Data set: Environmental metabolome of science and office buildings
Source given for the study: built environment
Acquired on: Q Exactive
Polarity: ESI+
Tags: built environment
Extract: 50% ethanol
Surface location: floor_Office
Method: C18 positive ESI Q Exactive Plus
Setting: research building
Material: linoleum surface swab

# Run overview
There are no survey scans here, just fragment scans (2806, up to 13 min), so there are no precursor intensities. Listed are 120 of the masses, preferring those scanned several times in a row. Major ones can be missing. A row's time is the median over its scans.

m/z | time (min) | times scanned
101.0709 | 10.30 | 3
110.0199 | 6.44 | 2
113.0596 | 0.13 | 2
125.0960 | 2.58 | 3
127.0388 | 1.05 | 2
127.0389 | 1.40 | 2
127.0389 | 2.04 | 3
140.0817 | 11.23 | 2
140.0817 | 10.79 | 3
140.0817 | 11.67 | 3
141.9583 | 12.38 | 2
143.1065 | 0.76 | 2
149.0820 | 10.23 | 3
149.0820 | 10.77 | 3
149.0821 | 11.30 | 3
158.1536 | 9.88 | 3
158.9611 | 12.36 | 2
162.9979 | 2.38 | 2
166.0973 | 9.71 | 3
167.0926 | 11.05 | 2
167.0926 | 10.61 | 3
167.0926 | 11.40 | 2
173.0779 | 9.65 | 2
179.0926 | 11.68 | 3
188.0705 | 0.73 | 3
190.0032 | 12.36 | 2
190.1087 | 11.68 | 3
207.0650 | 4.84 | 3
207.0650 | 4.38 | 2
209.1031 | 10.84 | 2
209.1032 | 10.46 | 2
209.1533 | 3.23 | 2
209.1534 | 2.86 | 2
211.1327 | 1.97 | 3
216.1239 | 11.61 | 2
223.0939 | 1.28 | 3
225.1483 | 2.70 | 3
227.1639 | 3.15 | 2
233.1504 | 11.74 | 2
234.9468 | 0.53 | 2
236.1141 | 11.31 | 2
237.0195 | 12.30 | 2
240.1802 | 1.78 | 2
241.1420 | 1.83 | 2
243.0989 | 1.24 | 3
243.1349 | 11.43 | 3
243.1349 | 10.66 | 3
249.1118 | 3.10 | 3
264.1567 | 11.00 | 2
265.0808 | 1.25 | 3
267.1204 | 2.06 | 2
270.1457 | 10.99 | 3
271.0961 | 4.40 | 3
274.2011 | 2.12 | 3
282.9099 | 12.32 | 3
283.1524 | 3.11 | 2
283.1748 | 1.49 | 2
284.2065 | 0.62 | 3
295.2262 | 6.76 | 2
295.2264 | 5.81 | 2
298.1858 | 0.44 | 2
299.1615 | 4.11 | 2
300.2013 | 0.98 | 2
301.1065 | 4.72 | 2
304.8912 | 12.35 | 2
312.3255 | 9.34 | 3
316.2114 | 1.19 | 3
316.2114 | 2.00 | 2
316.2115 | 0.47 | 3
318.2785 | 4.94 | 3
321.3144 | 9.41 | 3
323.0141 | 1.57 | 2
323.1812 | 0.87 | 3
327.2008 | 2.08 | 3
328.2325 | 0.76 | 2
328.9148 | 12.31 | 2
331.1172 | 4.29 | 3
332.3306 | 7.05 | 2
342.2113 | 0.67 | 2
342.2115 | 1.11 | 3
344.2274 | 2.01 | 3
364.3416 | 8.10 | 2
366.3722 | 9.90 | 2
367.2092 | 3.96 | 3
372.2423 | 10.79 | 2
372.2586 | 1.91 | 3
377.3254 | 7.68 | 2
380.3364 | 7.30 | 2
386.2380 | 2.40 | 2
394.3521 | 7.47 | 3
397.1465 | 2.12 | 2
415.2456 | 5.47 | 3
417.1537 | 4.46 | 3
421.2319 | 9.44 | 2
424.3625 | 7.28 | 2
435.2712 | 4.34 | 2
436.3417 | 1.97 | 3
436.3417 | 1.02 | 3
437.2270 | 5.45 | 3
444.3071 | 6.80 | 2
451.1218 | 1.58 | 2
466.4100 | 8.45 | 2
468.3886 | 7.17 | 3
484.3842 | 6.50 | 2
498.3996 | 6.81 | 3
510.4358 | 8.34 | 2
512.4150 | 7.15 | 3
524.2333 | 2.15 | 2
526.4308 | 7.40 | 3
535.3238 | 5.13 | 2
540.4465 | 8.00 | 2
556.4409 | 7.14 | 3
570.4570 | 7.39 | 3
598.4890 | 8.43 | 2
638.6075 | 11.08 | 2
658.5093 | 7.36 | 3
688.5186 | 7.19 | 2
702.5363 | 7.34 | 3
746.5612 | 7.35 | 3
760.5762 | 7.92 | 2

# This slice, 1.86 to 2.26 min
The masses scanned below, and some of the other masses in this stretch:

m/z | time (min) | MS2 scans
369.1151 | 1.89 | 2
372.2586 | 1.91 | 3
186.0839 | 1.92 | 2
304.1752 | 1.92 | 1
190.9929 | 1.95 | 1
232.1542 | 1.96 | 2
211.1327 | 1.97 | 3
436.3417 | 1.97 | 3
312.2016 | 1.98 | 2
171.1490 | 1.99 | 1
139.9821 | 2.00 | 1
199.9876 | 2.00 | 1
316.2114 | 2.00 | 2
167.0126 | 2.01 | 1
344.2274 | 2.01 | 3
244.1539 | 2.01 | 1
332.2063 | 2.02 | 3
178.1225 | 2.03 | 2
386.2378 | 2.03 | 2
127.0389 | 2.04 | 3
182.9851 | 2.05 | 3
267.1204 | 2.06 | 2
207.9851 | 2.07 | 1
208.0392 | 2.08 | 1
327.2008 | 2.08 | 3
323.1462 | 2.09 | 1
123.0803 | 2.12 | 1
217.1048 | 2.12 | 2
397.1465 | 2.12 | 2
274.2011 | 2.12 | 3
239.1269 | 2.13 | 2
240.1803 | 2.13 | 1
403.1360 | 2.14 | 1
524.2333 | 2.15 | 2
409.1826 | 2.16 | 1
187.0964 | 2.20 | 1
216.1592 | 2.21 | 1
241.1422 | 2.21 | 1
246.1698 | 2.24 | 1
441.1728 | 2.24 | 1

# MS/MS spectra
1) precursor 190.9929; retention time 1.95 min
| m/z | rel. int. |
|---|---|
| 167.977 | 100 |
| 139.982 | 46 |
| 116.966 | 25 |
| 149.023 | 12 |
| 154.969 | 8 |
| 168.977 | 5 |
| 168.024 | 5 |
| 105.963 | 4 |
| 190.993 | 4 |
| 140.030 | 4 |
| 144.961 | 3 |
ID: Reads as inorganic or metal-containing ion.

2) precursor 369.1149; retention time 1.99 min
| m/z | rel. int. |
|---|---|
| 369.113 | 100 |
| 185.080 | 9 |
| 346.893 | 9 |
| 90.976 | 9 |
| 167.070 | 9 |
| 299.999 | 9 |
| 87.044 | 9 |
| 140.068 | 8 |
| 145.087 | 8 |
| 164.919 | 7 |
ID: Best ion formula, uncertain: C15H22NaO9+. This scan alone may not settle the call.

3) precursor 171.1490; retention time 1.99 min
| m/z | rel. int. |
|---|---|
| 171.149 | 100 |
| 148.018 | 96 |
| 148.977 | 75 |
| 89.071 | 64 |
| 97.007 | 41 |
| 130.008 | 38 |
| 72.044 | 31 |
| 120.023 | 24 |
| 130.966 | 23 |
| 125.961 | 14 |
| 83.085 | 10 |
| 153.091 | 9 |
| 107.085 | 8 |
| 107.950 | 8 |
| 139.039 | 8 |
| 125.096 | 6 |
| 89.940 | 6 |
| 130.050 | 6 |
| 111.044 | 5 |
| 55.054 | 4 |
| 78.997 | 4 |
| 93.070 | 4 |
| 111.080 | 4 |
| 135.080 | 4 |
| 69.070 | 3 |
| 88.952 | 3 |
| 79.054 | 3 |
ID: The ion is C9H19N2O+. This scan alone may not settle the call. Some main peaks are unassigned, so the spectrum may be mixed.

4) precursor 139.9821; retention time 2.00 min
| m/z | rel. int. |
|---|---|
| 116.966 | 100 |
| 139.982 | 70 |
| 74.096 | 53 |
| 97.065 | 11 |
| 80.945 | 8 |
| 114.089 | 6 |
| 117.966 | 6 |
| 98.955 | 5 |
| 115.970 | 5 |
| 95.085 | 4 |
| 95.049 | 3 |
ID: Reads as inorganic or metal-containing ion. This scan alone may not settle the call.

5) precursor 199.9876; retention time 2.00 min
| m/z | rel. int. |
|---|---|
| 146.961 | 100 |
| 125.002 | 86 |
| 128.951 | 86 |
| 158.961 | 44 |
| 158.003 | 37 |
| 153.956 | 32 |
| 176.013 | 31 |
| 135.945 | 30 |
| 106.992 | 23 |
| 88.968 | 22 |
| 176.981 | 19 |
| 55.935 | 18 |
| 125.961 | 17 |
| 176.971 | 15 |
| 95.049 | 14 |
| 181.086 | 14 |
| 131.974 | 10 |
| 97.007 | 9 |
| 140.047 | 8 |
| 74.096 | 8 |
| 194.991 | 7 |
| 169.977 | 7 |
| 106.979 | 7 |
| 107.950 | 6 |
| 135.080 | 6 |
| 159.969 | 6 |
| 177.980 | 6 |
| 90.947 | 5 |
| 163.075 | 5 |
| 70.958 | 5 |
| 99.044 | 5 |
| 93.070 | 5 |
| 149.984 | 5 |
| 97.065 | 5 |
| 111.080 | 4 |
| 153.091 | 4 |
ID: Probably not a sample metabolite as such: iron adduct ion, FeC5H8N2O3+.

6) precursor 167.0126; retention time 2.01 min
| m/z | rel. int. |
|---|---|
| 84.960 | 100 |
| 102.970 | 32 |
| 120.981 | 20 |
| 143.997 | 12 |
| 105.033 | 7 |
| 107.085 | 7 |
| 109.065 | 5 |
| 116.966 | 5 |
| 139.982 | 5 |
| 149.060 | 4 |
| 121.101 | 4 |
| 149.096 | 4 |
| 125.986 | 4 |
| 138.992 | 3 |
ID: Reads as inorganic or metal-containing ion.

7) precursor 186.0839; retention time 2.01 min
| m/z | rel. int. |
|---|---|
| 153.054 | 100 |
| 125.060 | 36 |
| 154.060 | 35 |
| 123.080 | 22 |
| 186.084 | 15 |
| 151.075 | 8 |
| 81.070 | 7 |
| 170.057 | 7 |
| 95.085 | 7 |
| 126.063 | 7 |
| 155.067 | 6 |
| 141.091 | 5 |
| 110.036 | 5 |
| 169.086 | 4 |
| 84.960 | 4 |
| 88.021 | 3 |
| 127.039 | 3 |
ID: C9H13O4+; most likely C9H12O4 as [M+H]+. No structure assigned. The selected precursor is its M+1 isotope peak.

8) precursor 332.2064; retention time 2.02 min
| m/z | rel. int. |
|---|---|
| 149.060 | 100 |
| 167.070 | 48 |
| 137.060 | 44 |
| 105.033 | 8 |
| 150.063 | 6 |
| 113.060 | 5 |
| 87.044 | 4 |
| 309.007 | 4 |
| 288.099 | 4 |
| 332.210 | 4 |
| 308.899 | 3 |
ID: C16H30NO6+; most likely C16H26O6 as [M+NH4]+. No structure assigned. This scan alone may not settle the call.
Peak assignments: 87.044 C4H7O2+ | 105.033 C7H5O+ | 113.060 C6H9O2+ | 137.060 C8H9O2+ | 149.060 C9H9O2+ | 167.070 C9H11O3+ | 332.210 C16H30NO6+ (precursor)

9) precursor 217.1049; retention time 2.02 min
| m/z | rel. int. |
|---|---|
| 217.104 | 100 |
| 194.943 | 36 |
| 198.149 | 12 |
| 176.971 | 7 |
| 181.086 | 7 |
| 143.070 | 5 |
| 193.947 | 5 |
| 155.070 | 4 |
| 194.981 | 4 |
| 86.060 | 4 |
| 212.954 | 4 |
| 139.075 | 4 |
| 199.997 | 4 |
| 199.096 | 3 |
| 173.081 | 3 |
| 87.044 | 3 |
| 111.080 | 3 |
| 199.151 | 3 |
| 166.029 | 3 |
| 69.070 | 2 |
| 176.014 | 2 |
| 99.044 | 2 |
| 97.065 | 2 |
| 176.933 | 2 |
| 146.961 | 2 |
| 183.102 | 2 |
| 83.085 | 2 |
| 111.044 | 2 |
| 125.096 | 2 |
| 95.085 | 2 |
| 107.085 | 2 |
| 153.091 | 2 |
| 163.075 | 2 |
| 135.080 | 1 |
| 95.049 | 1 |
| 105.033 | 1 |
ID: Best ion formula, uncertain: C9H14N4NaO+. This scan alone may not settle the call.

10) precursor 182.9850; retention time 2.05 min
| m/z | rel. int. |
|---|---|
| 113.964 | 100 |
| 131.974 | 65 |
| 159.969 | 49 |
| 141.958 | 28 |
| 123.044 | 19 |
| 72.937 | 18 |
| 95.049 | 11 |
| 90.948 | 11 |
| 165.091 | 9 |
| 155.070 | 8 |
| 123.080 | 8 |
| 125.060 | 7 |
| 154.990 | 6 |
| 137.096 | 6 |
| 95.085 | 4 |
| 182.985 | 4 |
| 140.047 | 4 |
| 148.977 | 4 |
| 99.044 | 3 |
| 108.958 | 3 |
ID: Probably not a sample metabolite as such: iron adduct ion, FeC5H7N2O2+. This scan alone may not settle the call.

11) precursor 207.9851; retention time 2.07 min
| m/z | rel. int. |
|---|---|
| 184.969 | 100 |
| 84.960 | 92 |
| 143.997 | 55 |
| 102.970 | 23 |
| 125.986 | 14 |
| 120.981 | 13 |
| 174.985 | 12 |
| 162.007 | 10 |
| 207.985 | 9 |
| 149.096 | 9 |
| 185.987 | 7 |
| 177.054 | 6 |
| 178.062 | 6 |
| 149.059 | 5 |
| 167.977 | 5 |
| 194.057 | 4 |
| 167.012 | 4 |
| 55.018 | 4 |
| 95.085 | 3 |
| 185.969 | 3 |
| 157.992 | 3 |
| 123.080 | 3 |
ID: Probably not a sample metabolite as such: calcium adduct ion, CaC6H6N3OS+.

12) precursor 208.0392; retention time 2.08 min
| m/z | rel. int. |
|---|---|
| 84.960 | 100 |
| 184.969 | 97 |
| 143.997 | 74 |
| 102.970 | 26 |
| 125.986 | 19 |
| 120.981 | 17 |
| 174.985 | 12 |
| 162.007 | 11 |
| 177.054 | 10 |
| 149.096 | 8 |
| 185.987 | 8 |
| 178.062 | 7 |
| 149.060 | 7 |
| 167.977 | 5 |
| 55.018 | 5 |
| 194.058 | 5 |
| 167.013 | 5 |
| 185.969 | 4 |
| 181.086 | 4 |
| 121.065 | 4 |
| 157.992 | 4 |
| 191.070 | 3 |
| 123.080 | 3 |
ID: Low-mass fragments fit 55.018 C3H3O+.

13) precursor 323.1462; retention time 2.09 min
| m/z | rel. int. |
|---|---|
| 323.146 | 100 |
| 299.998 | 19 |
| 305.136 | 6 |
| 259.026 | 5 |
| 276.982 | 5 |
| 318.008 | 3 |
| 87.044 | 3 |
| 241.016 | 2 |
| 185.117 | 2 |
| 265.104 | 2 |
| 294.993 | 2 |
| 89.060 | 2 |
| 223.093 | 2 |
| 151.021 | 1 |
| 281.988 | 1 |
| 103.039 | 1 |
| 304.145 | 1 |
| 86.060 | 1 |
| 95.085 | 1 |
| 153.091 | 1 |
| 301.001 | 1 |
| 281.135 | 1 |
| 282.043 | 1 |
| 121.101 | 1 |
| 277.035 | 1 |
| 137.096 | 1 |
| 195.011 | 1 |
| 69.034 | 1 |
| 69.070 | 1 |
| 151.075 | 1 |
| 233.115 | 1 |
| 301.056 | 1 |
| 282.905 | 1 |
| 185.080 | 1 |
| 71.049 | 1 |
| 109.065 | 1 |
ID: C15H24NaO6+; most likely C15H24O6 as [M+Na]+. No structure assigned.

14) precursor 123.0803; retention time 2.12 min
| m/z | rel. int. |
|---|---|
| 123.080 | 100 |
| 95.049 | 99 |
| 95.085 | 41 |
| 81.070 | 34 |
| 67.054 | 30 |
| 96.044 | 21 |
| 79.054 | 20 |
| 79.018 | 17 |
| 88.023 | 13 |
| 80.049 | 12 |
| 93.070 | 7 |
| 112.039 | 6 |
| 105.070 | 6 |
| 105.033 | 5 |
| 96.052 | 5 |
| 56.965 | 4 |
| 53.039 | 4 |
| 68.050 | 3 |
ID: C8H11O+; most likely C8H10O as [M+H]+. No structure assigned.
Possible structures for C8H10O [M+H]+ (probability): 6% 4-Ethylphenol, CCc1ccc(O)cc1 | 3% 2-Phenylethanol, OCCc1ccccc1 | 3% 2-Ethylphenol, CCc1ccccc1O | 88% something else
Peak assignments: 67.054 C5H7+ (C3H4O lost) | 79.018 C5H3O+ (C3H8 lost) | 79.054 C6H7+ (C2H4O lost) | 81.070 C6H9+ (C2H2O lost) | 93.070 C7H9+ (CH2O lost) | 95.049 C6H7O+ (C2H4 lost) | 95.085 C7H11+ (CO lost) | 105.070 C8H9+ (H2O lost) | 123.080 C8H11O+ (precursor)

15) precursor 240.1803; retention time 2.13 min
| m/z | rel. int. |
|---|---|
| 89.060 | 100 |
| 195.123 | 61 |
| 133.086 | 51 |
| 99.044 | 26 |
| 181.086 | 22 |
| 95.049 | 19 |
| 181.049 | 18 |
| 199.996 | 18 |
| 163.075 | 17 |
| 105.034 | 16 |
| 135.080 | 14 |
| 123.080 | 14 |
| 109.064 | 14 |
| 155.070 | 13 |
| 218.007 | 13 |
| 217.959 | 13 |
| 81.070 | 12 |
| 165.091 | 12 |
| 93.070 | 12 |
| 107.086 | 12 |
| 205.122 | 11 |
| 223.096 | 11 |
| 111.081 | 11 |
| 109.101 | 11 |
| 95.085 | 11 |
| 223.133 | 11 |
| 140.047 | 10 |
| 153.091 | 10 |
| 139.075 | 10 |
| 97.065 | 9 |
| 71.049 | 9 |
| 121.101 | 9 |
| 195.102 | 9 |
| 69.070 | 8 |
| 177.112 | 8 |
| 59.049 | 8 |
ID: C10H26NO5+; most likely C10H22O5 as [M+NH4]+. No structure assigned. This scan alone may not settle the call.
Possible structures for C10H22O5 [M+NH4]+ (probability): 26% 3,6,9,12-Tetraoxatetradecan-1-ol, CCOCCOCCOCCOCCO | 74% something else
Peak assignments: 59.049 C3H7O+ | 69.070 C5H9+ | 71.049 C4H7O+ | 81.070 C6H9+ | 89.060 C4H9O2+ | 93.070 C7H9+ | 95.049 C6H7O+ | 95.085 C7H11+ | 97.065 C6H9O+ | 99.044 C5H7O2+ | 107.086 C8H11+ | 109.064 C7H9O+ | 109.101 C8H13+ | 111.081 C7H11O+ | 121.101 C9H13+ | 123.080 C8H11O+ | 177.112 C8H17O4+ | 195.123 C8H19O5+ (C2H7N lost)

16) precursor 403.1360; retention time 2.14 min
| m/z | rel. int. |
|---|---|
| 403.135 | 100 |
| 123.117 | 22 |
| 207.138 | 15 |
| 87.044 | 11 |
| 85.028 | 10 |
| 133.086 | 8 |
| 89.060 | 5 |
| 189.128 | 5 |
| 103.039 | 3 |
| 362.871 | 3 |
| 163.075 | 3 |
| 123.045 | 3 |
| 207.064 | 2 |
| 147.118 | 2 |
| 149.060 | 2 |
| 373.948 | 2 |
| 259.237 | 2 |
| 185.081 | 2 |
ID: Best ion formula, uncertain: C19H24NaO8+. This scan alone may not settle the call.
Peak assignments: 85.028 C4H5O2+ | 87.044 C4H7O2+ | 89.060 C4H9O2+ | 103.039 C4H7O3+ | 123.045 C7H7O2+ | 123.117 C9H15+ | 133.086 C6H13O3+ | 149.060 C9H9O2+ | 163.075 C10H11O2+ | 185.081 C9H13O4+ | 189.128 C13H17O+ | 207.138 C13H19O2+ (C6H5NaO6 lost) | 403.135 C19H24NaO8+ (precursor)

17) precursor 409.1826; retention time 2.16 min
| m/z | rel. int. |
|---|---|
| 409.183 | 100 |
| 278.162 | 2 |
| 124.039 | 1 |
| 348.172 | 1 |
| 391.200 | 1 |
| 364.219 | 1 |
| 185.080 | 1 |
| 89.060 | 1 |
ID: Best ion formula, uncertain: C16H34KO9+. Another ion of the same compound would help confirm this.

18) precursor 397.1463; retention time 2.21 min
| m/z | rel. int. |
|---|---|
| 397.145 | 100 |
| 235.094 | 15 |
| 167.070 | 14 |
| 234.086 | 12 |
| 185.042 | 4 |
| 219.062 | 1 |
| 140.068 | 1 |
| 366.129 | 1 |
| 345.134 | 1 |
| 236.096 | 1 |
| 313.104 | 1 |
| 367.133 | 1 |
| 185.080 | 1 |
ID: [M+Na]+ of C17H26O9; a weak lead is Dihydrosyringin, COc1cc(CCCO)cc(OC)c1OC1OC(CO)C(O)C(O)C1O or something close to it.
Possible structures for C17H26O9 [M+Na]+ (probability): 41% Dihydrosyringin, COc1cc(CCCO)cc(OC)c1OC1OC(CO)C(O)C(O)C1O | 59% something else
Peak assignments: 167.070 C9H11O3+ | 185.042 C6H10NaO5+ | 219.062 C10H12NaO4+ (C7H14O5 lost) | 234.086 C11H15NaO4+• | 235.094 C11H16NaO4+ (C6H10O5 lost) | 397.145 C17H26NaO9+ (precursor)

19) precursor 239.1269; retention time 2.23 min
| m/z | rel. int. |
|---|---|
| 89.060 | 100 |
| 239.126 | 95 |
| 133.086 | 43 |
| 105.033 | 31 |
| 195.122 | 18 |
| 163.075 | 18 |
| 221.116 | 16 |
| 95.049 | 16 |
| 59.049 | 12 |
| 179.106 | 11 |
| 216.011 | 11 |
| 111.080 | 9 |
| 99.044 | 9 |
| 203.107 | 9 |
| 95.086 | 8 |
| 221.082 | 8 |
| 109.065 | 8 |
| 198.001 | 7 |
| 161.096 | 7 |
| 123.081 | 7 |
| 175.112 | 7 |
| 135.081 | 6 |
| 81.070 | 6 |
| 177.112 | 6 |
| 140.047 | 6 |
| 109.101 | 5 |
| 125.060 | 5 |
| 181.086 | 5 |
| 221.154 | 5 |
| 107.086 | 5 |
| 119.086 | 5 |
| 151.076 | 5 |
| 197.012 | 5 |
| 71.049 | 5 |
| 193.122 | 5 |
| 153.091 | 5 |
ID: C13H19O4+; most likely C13H18O4 as [M+H]+. No structure assigned.
Peak assignments: 59.049 C3H7O+ (C10H12O3 lost) | 71.049 C4H7O+ (C9H12O3 lost) | 81.070 C6H9+ (C7H10O4 lost) | 89.060 C4H9O2+ (C9H10O2 lost) | 95.049 C6H7O+ (C7H12O3 lost) | 95.086 C7H11+ (C6H8O4 lost) | 99.044 C5H7O2+ (C8H12O2 lost) | 105.033 C7H5O+ (C6H14O3 lost) | 107.086 C8H11+ (C5H8O4 lost) | 109.065 C7H9O+ (C6H10O3 lost) | 109.101 C8H13+ (C5H6O4 lost) | 111.080 C7H11O+ (C6H8O3 lost) | 119.086 C9H11+ (C4H8O4 lost) | 123.081 C8H11O+ (C5H8O3 lost) | 125.060 C7H9O2+ (C6H10O2 lost) | 133.086 C6H13O3+ (C7H6O lost) | 135.081 C9H11O+ (C4H8O3 lost) | 151.076 C9H11O2+ (C4H8O2 lost) | 153.091 C9H13O2+ (C4H6O2 lost) | 161.096 C11H13O+ (C2H6O3 lost) | 163.075 C10H11O2+ (C3H8O2 lost) | 175.112 C12H15O+ (CH2O2 + H2O lost) | 179.106 C11H15O2+ (C2H4O2 lost) | 181.086 C10H13O3+ (C3H6O lost) | 193.122 C12H17O2+ (CH2O2 lost) | 203.107 C13H15O2+ (2 H2O lost) | 221.116 C13H17O3+ (H2O lost) | 239.126 C13H19O4+ (precursor)

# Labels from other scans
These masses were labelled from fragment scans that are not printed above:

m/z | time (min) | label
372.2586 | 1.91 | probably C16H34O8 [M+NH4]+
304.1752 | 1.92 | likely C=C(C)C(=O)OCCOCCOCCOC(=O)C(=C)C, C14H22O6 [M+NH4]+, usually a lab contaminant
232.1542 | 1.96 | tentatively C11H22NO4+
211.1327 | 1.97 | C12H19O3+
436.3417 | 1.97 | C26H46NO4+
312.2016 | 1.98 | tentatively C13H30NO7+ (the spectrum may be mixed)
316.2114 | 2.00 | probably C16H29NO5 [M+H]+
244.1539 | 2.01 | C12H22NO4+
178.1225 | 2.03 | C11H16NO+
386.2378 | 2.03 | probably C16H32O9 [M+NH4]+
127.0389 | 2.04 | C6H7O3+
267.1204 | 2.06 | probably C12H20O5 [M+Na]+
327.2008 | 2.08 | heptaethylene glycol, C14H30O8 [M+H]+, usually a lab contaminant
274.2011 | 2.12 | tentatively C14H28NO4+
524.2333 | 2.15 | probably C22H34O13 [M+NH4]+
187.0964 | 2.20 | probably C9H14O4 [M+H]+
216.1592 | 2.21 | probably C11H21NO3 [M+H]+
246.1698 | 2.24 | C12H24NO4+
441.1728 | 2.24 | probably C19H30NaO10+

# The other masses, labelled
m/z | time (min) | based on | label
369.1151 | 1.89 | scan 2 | tentatively C15H22NaO9+
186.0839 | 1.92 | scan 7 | perhaps an isotope peak of C9H13O4+
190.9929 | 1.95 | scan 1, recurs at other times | probably an inorganic or metal-containing ion (perhaps background, or a peak's tail)
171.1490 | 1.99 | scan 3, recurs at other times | probably C9H19N2O+ (the spectrum may be mixed) (perhaps background, or a peak's tail)
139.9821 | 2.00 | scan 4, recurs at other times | probably an inorganic or metal-containing ion (perhaps background, or a peak's tail)
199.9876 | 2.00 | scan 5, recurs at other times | probably an iron adduct ion (perhaps background, or a peak's tail)
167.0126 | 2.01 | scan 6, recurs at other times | probably an inorganic or metal-containing ion (perhaps background, or a peak's tail)
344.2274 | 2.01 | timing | probably [M+NH4]+ of the molecule that gives 327.2008 (heptaethylene glycol), usually a lab contaminant
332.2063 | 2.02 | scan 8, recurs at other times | probably C16H26O6 [M+NH4]+ (perhaps background, or a peak's tail)
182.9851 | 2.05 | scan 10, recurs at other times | probably an iron adduct ion (perhaps background, or a peak's tail)
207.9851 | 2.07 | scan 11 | probably a calcium adduct ion
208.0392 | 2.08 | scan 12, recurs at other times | not assigned (perhaps background, or a peak's tail)
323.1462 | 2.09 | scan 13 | probably C15H24O6 [M+Na]+
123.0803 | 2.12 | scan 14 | probably C8H10O [M+H]+
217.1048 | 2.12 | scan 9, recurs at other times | tentatively C9H14N4NaO+ (perhaps background, or a peak's tail)
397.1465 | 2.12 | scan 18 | tentatively Dihydrosyringin or an isomer, C17H26O9 [M+Na]+
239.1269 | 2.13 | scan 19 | probably C13H18O4 [M+H]+
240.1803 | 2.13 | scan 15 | probably C10H22O5 [M+NH4]+
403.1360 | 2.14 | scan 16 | tentatively C19H24NaO8+
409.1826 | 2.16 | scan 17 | tentatively C16H34KO9+
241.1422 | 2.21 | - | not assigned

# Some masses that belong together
- At 2.08 min, 2 masses probably come from one molecule, heptaethylene glycol (C14H30O8), usually a lab contaminant: 327.2008 [M+H]+ and 344.2274 [M+NH4]+.